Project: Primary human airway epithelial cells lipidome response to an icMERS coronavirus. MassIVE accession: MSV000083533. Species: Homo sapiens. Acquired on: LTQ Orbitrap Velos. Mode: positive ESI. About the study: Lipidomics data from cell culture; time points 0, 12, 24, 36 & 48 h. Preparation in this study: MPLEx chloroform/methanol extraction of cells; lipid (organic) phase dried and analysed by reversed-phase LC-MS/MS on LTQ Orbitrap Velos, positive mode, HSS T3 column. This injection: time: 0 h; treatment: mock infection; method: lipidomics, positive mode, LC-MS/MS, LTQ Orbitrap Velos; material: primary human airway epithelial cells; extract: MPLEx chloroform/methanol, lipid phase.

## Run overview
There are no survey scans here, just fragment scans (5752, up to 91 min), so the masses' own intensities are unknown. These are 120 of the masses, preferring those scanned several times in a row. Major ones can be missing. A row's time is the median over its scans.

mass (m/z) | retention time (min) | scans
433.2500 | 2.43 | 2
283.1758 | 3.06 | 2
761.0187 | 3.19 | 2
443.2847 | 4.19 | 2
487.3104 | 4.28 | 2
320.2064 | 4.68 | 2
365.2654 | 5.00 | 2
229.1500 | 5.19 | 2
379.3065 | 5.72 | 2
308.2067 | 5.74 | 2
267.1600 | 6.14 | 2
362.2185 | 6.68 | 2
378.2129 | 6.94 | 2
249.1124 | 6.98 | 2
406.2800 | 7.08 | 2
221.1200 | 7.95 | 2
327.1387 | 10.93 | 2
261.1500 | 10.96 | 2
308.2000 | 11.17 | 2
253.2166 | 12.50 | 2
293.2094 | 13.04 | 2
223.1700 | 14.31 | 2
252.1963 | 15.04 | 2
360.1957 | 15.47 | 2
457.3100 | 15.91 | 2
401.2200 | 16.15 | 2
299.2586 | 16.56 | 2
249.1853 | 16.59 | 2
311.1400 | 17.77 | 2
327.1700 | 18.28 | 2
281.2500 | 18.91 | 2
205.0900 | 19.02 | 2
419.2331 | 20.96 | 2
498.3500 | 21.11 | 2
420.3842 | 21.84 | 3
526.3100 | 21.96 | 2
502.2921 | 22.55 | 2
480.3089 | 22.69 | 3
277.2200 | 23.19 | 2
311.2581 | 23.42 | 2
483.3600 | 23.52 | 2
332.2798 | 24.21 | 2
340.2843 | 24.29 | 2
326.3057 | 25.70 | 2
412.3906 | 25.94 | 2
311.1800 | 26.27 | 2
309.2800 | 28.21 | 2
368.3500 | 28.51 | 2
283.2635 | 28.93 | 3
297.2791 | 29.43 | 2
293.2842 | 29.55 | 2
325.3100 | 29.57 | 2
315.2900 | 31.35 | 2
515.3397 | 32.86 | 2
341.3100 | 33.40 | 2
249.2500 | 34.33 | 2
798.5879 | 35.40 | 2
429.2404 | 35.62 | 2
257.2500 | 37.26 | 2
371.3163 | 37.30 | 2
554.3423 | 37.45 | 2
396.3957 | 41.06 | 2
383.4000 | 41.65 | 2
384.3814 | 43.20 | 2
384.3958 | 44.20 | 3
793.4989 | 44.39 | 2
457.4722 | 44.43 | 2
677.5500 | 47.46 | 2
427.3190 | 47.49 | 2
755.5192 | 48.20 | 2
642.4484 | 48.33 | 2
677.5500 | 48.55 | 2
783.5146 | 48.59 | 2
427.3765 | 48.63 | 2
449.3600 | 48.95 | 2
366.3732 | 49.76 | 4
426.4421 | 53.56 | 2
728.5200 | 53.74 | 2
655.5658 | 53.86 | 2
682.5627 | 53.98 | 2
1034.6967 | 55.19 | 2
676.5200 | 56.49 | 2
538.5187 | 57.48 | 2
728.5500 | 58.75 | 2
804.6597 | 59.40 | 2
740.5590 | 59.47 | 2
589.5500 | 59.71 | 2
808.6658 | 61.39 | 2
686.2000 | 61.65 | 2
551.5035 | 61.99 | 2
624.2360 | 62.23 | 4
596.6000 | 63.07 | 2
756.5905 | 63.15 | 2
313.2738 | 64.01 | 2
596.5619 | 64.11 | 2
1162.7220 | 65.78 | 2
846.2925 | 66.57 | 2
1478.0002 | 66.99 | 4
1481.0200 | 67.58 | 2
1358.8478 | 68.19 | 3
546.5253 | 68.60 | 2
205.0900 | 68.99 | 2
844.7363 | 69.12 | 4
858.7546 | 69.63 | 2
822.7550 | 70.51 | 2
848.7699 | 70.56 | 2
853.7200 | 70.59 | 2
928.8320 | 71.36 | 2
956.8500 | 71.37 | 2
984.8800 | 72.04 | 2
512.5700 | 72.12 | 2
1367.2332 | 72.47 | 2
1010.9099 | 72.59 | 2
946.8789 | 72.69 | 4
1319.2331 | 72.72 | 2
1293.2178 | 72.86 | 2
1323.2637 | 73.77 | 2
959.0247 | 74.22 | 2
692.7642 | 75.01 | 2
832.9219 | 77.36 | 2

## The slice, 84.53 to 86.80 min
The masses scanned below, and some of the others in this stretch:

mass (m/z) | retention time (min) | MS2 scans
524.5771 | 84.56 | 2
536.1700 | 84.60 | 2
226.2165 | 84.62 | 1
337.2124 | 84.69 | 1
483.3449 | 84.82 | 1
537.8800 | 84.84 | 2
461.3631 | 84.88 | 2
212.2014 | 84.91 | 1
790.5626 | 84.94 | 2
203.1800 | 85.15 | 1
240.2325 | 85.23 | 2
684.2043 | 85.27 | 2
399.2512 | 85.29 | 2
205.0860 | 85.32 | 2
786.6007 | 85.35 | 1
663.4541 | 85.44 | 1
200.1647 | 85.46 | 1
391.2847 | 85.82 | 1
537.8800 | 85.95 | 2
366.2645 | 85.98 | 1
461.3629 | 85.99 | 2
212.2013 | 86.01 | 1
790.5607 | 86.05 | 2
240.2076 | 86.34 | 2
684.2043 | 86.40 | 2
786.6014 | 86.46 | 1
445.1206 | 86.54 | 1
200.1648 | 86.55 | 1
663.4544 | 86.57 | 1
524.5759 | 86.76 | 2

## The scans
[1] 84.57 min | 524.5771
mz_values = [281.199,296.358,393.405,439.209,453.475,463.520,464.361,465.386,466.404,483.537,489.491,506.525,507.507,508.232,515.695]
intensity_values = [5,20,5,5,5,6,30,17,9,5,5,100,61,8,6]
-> Tentative composition C35H74NO+. This scan alone may not settle the call.

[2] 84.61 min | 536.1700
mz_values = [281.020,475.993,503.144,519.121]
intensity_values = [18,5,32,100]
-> Reads as siloxane background ion. This scan alone may not settle the call. Estimated probability 0.93.

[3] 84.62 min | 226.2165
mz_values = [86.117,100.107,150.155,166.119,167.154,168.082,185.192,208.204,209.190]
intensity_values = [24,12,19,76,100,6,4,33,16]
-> Neutral losses: NH3 to 209.190. Tentative composition C14H28NO+. Some main peaks are unassigned, so the spectrum may be mixed.

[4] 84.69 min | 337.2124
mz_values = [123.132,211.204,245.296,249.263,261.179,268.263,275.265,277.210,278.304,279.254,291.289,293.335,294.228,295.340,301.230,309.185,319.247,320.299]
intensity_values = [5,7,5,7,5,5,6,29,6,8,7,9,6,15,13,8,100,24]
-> Tentative composition C18H29N2O4+. This scan alone may not settle the call. Some main peaks are unassigned, so the spectrum may be mixed.

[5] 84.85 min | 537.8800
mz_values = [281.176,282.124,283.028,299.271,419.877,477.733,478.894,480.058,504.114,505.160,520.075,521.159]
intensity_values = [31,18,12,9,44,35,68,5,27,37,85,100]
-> Reads as inorganic or metal-containing ion. This scan alone may not settle the call. Estimated probability 0.78.

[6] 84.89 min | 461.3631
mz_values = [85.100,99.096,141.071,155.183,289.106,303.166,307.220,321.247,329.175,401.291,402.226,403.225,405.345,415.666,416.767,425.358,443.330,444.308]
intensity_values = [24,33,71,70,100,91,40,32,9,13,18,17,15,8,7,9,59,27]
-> Tentative composition C29H49O4+. This scan alone may not settle the call. Some main peaks are unassigned, so the spectrum may be mixed.

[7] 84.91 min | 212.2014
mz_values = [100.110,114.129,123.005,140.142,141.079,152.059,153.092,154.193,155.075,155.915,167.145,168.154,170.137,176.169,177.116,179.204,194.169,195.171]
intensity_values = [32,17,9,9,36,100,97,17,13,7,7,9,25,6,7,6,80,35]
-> Tentative composition C13H26NO+. Some main peaks are unassigned, so the spectrum may be mixed.

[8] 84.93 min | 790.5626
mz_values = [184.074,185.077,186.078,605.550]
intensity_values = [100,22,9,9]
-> Assigned ions: 605.550 C39H73O4+, 184.074 C5H15NO4P+. Ion C42H81NO10P+, likely [M+H]+ of C42H80NO10P; structure open. Estimated probability 0.92. Class: Glycerophospholipids.

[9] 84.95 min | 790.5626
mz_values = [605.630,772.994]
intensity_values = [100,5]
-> The ion is C42H81NO10P+. This scan alone may not settle the call. Some main peaks are unassigned, so the spectrum may be mixed.

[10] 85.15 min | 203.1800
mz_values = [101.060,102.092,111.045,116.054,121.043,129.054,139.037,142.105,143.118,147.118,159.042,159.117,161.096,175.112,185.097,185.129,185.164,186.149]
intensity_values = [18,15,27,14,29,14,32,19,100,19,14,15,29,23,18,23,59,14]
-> Neutral losses: C4H8 to 147.118. By mass alone: 159.117 C12H15+, 147.118 C11H15+.

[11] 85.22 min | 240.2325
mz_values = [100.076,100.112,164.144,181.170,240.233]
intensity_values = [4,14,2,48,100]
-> Peaks explained: 100.112 C6H14N+, 100.076 C5H10NO+. Tentative composition C15H30NO+.

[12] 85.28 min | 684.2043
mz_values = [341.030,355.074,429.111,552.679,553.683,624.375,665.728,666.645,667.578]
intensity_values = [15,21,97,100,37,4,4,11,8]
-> Reads as siloxane background ion. This scan alone may not settle the call. Estimated probability 0.93.

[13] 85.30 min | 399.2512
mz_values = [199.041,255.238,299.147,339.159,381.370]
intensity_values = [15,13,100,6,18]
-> The ion is C18H40O7P+. This scan alone may not settle the call. Some main peaks are unassigned, so the spectrum may be mixed.

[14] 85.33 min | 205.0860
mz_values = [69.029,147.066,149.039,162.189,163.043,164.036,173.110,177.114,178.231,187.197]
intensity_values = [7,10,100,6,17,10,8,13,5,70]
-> Tentative composition C12H13O3+.

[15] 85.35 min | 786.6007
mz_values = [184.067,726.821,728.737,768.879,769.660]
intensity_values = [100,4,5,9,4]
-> Tentative composition C44H85NO8P+. Some main peaks are unassigned, so the spectrum may be mixed.

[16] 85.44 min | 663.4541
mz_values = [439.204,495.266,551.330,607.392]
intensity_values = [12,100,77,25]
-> Neutral losses: C4H8 to 607.392. Likely Tris(2,4-di-tert-butylphenyl)phosphate, CC(C)(C)c1ccc(OP(=O)(Oc2ccc(C(C)(C)C)cc2C(C)(C)C)Oc2ccc(C(C)(C)C)cc2C(C)(C)C)c(C(C)(C)C)c1 (C42H63O4P, [M+H]+). Estimated probability 0.80. Class: Organic phosphoric acids and derivatives.
Possible structures for C42H63O4P [M+H]+ (probability): Tris(2,4-di-tert-butylphenyl)phosphate, CC(C)(C)c1ccc(OP(=O)(Oc2ccc(C(C)(C)C)cc2C(C)(C)C)Oc2ccc(C(C)(C)C)cc2C(C)(C)C)c(C(C)(C)C)c1, p=0.80 | tris(3,5-ditert-butylphenyl) phosphate, CC(C)(C)c1cc(OP(=O)(Oc2cc(C(C)(C)C)cc(C(C)(C)C)c2)Oc2cc(C(C)(C)C)cc(C(C)(C)C)c2)cc(C(C)(C)C)c1, p=0.04 | not listed, p=0.16

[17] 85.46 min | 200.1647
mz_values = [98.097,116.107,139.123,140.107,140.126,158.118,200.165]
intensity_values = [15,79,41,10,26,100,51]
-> Neutral losses: C3H6 to 158.118. Fragments: 158.118 C8H16NO2+, 140.107 C8H14NO+, 116.107 C6H14NO+, 98.097 C6H12N+. Ion C11H22NO2+, likely [M+H]+ of C11H21NO2; structure open. Estimated probability 0.74.

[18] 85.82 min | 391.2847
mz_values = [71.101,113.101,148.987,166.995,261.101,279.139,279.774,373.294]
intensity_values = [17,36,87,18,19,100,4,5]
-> Tentative composition C24H39O4+. This scan alone may not settle the call. Some main peaks are unassigned, so the spectrum may be mixed.

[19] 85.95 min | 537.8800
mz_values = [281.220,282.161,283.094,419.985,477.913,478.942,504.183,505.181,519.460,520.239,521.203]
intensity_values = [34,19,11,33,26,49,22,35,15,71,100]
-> Reads as inorganic or metal-containing ion. This scan alone may not settle the call. Estimated probability 0.78.

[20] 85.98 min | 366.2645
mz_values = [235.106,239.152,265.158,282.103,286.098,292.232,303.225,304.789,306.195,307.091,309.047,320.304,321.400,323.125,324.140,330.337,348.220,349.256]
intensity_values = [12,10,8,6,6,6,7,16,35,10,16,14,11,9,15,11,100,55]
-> Tentative composition C21H36NO4+. This scan alone may not settle the call. Some main peaks are unassigned, so the spectrum may be mixed.

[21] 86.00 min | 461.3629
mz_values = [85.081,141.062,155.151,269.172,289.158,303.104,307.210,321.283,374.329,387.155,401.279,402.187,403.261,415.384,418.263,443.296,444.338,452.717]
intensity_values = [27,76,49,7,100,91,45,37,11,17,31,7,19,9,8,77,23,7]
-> Tentative composition C29H49O4+. This scan alone may not settle the call. Some main peaks are unassigned, so the spectrum may be mixed.

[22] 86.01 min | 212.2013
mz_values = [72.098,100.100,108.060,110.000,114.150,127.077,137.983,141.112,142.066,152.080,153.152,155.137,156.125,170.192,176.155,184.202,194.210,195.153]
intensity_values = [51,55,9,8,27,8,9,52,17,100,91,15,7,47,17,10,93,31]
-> Neutral losses: C2H2O to 170.192. Tentative composition C13H26NO+. Some main peaks are unassigned, so the spectrum may be mixed.

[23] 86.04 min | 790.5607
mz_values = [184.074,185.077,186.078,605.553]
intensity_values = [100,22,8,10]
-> Ion C42H81NO10P+, likely [M+H]+ of C42H80NO10P; structure open. Estimated probability 0.92. Class: Glycerophospholipids.

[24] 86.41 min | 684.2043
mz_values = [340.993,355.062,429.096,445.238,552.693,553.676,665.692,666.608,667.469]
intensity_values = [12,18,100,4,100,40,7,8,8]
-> Reads as siloxane background ion. This scan alone may not settle the call. Estimated probability 0.93.

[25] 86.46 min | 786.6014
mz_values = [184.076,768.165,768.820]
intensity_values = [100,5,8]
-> The ion is C44H85NO8P+. Estimated probability 1.00. Class: Glycerophospholipids.

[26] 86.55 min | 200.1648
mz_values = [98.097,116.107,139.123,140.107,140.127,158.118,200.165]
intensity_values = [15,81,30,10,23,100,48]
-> Neutral losses: C3H6 to 158.118. Peaks explained: 158.118 C8H16NO2+, 140.107 C8H14NO+, 116.107 C6H14NO+, 98.097 C6H12N+. Ion C11H22NO2+, likely [M+H]+ of C11H21NO2; structure open. Estimated probability 0.74.

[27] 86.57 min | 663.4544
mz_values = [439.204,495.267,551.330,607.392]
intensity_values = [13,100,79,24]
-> Neutral losses: C4H8 to 607.392. Fragments: 551.330 C34H48O4P+, 495.267 C30H40O4P+. Likely Tris(2,4-di-tert-butylphenyl)phosphate, CC(C)(C)c1ccc(OP(=O)(Oc2ccc(C(C)(C)C)cc2C(C)(C)C)Oc2ccc(C(C)(C)C)cc2C(C)(C)C)c(C(C)(C)C)c1 (C42H63O4P, [M+H]+). Estimated probability 0.80.
Possible structures for C42H63O4P [M+H]+ (probability): Tris(2,4-di-tert-butylphenyl)phosphate, CC(C)(C)c1ccc(OP(=O)(Oc2ccc(C(C)(C)C)cc2C(C)(C)C)Oc2ccc(C(C)(C)C)cc2C(C)(C)C)c(C(C)(C)C)c1, p=0.80 | tris(3,5-ditert-butylphenyl) phosphate, CC(C)(C)c1cc(OP(=O)(Oc2cc(C(C)(C)C)cc(C(C)(C)C)c2)Oc2cc(C(C)(C)C)cc(C(C)(C)C)c2)cc(C(C)(C)C)c1, p=0.04 | not listed, p=0.16

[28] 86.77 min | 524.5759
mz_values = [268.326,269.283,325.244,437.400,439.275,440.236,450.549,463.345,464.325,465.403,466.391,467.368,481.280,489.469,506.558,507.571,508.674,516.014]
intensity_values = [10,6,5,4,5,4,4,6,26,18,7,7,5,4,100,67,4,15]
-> Tentative composition C35H74NO+.

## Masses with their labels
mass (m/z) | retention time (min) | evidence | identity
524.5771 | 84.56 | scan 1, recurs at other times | tentatively C35H74NO+ (perhaps background, or a peak's tail)
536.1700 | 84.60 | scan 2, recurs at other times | probably a siloxane background ion (perhaps background, or a peak's tail)
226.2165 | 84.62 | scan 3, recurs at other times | tentatively C14H28NO+ (the spectrum may be mixed) (perhaps background, or a peak's tail)
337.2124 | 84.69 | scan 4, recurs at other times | tentatively C18H29N2O4+ (the spectrum may be mixed) (perhaps background, or a peak's tail)
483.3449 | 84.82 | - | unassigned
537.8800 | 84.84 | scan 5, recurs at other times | probably an inorganic or metal-containing ion (perhaps background, or a peak's tail)
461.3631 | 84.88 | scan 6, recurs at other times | tentatively C29H49O4+ (the spectrum may be mixed) (perhaps background, or a peak's tail)
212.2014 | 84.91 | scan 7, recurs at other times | tentatively C13H26NO+ (the spectrum may be mixed) (perhaps background, or a peak's tail)
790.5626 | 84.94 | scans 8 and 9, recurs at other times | probably C42H80NO10P [M+H]+ (perhaps background, or a peak's tail)
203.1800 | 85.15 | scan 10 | unassigned
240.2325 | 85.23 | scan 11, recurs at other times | tentatively C15H30NO+ (perhaps background, or a peak's tail)
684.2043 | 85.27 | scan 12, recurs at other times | probably a siloxane background ion (perhaps background, or a peak's tail)
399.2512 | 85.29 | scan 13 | probably C18H40O7P+ (the spectrum may be mixed)
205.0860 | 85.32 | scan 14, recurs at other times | tentatively C12H13O3+ (perhaps background, or a peak's tail)
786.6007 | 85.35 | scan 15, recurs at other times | tentatively C44H85NO8P+ (the spectrum may be mixed) (perhaps background, or a peak's tail)
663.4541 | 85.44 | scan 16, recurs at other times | likely Tris(2,4-di-tert-butylphenyl)phosphate, C42H63O4P [M+H]+, usually a lab contaminant (perhaps background, or a peak's tail)
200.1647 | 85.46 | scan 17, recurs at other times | probably C11H21NO2 [M+H]+ (perhaps background, or a peak's tail)
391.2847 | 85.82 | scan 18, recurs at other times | tentatively C24H39O4+ (the spectrum may be mixed) (perhaps background, or a peak's tail)
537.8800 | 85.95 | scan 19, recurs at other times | probably an inorganic or metal-containing ion (perhaps background, or a peak's tail)
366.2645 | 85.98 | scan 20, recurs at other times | tentatively C21H36NO4+ (the spectrum may be mixed) (perhaps background, or a peak's tail)
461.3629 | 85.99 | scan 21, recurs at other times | tentatively C29H49O4+ (the spectrum may be mixed) (perhaps background, or a peak's tail)
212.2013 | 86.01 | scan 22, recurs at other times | tentatively C13H26NO+ (the spectrum may be mixed) (perhaps background, or a peak's tail)
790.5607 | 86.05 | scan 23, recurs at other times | probably C42H80NO10P [M+H]+ (perhaps background, or a peak's tail)
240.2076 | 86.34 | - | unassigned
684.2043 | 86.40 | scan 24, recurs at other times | probably a siloxane background ion (perhaps background, or a peak's tail)
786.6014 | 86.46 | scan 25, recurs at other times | C44H85NO8P+ (perhaps background, or a peak's tail)
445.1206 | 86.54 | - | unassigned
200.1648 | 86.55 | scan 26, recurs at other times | probably C11H21NO2 [M+H]+ (perhaps background, or a peak's tail)
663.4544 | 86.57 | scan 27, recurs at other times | likely Tris(2,4-di-tert-butylphenyl)phosphate, C42H63O4P [M+H]+, usually a lab contaminant (perhaps background, or a peak's tail)
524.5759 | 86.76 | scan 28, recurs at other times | tentatively C35H74NO+ (perhaps background, or a peak's tail)